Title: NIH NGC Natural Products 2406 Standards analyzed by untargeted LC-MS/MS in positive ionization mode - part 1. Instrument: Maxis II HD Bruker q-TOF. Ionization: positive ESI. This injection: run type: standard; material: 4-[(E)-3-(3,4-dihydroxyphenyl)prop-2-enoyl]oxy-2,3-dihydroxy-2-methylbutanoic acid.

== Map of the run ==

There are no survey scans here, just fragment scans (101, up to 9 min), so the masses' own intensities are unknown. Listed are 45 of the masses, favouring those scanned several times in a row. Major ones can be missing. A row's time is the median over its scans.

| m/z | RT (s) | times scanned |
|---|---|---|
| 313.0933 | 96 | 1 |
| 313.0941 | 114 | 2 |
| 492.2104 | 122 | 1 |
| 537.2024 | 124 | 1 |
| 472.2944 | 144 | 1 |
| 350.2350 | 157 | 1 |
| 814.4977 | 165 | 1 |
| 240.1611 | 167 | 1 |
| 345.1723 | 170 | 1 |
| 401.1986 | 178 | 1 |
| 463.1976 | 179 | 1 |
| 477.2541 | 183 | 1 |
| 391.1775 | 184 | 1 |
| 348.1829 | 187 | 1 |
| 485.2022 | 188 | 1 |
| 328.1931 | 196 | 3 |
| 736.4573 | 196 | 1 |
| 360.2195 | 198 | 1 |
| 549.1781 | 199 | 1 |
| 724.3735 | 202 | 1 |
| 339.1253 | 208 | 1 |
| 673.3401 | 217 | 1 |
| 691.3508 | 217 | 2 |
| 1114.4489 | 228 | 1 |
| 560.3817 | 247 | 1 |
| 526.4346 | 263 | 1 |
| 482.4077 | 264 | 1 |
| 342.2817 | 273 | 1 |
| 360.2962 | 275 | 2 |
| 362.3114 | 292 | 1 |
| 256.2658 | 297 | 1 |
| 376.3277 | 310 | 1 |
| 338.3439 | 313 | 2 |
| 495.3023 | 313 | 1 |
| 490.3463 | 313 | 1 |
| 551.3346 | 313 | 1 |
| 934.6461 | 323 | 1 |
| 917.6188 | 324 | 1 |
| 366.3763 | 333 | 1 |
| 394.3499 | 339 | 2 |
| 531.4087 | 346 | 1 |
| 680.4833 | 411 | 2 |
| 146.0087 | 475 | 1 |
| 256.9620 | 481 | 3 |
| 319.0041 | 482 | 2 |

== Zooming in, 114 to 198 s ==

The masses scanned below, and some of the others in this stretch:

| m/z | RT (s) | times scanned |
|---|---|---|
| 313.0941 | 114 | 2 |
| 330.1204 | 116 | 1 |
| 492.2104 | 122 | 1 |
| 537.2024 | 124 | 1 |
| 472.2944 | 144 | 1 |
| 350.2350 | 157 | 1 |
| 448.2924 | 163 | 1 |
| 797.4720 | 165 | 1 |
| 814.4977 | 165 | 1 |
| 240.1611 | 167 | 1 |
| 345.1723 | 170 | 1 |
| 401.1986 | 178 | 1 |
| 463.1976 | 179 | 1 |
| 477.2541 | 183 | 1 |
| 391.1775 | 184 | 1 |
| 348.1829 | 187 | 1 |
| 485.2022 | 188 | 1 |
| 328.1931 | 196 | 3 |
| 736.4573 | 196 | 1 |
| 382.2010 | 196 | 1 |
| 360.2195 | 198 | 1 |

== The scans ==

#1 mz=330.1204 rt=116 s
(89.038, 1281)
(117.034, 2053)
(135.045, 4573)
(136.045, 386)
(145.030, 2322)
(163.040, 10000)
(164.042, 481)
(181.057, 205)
Tentatively CC(O)(C(=O)O)C(O)COC(=O)C=Cc1ccc(O)c(O)c1 or a related isomer (C14H16O8, [M+NH4]+).
Peak assignments:
  163.040 = C9H7O3+
  145.030 = C9H5O2+
  135.045 = C8H7O2+
  117.034 = C8H5O+
  89.038 = C7H5+
Candidates for C14H16O8 [M+NH4]+, with the chance of each:
  CC(O)(C(=O)O)C(O)COC(=O)C=Cc1ccc(O)c(O)c1 (0.31)
  none of these (0.69)

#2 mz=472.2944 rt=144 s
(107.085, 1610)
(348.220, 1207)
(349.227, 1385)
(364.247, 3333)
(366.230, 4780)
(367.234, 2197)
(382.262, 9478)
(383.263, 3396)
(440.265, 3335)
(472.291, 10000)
C24H42NO8+; most likely C24H41NO8 as [M+H]+. No structure assigned.
Peak assignments:
  472.291 = precursor
  440.265 = C23H38NO7+
  382.262 = C21H36NO5+
  366.230 = C20H32NO5+
  364.247 = C21H34NO4+
  107.085 = C8H11+

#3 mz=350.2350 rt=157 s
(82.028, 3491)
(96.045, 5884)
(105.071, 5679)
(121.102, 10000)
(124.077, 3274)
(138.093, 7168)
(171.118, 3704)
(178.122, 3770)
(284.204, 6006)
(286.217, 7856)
Best ion formula, uncertain: C20H32NO4+.
Peak assignments:
  286.217 = C19H28NO+
  178.122 = C11H16NO+
  171.118 = C13H15+
  121.102 = C9H13+
  105.071 = C8H9+

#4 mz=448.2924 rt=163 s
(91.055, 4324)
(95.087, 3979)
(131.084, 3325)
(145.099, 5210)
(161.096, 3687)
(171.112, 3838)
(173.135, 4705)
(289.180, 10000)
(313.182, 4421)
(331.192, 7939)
Composition C22H42NO8+; not identified further.
Peak assignments:
  331.192 = C20H27O4+
  161.096 = C11H13O+
  131.084 = C10H11+
  95.087 = C7H11+
  91.055 = C7H7+

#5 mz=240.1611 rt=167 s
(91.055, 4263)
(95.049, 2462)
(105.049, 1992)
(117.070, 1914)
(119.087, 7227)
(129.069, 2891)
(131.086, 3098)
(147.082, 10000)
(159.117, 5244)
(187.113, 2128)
Best ion formula, uncertain: C13H22NO3+.
Peak assignments:
  187.113 = C13H15O+
  159.117 = C12H15+
  147.082 = C10H11O+
  131.086 = C10H11+
  129.069 = C10H9+
  119.087 = C9H11+
  117.070 = C9H9+
  95.049 = C6H7O+
  91.055 = C7H7+

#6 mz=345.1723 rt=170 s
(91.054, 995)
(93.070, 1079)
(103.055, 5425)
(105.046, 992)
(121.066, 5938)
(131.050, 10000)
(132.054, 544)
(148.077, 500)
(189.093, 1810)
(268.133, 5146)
Best ion formula, uncertain: C20H25O5+.
Peak assignments:
  189.093 = C12H13O2+
  131.050 = C9H7O+
  121.066 = C8H9O+
  103.055 = C8H7+
  93.070 = C7H9+
  91.054 = C7H7+

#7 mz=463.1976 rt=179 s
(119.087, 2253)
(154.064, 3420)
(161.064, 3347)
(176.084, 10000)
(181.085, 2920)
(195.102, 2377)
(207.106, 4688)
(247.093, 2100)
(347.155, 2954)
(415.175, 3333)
Best ion formula, uncertain: C25H27N4O5+. This scan alone may not settle the call.
Peak assignments:
  415.175 = C24H23N4O3+
  207.106 = C6H15N4O4+
  195.102 = C11H15O3+
  181.085 = C10H13O3+
  154.064 = C11H8N+
  119.087 = C9H11+

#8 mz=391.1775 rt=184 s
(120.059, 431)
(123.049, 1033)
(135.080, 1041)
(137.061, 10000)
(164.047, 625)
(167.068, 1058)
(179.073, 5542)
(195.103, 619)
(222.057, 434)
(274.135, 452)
Best ion formula, uncertain: C21H27O7+.
Peak assignments:
  195.103 = C11H15O3+
  137.061 = C8H9O2+
  135.080 = C9H11O+

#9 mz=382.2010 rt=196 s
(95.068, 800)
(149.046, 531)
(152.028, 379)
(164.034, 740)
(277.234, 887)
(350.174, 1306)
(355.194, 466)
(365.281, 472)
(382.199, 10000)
Best ion formula, uncertain: C23H28NO4+. This ion alone may not settle the call.
Peak assignments:
  382.199 = precursor
  355.194 = C22H27O4+
  350.174 = C22H24NO3+
  164.034 = C8H6NO3+

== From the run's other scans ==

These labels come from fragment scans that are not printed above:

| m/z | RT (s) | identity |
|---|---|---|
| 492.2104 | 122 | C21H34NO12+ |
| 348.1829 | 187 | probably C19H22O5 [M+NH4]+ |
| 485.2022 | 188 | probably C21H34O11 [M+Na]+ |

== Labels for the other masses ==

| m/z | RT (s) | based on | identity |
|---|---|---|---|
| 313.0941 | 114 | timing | probably [M+H]+ of the molecule that gives 330.1204 (tentatively CC(O)(C(=O)O)C(O)COC(=O)C=Cc1ccc(O)c(O)c1 or an isomer) |
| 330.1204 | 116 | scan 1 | tentatively CC(O)(C(=O)O)C(O)COC(=O)C=Cc1ccc(O)c(O)c1 or an isomer, C14H16O8 [M+NH4]+ |
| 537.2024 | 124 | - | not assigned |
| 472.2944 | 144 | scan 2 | probably C24H41NO8 [M+H]+ |
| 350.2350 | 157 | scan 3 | tentatively C20H32NO4+ |
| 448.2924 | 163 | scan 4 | C22H42NO8+ |
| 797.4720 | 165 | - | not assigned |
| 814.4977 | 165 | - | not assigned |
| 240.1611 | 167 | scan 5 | tentatively C13H22NO3+ |
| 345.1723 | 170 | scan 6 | tentatively C20H25O5+ |
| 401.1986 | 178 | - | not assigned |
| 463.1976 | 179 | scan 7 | tentatively C25H27N4O5+ |
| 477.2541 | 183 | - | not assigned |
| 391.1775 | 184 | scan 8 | tentatively C21H27O7+ |
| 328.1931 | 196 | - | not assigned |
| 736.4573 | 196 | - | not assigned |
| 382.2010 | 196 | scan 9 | tentatively C23H28NO4+ |
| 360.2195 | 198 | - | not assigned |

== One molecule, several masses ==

- At 116 s, 2 masses probably come from one molecule, tentatively CC(O)(C(=O)O)C(O)COC(=O)C=Cc1ccc(O)c(O)c1 or an isomer (C14H16O8): 330.1204 [M+NH4]+ and 313.0941 [M+H]+.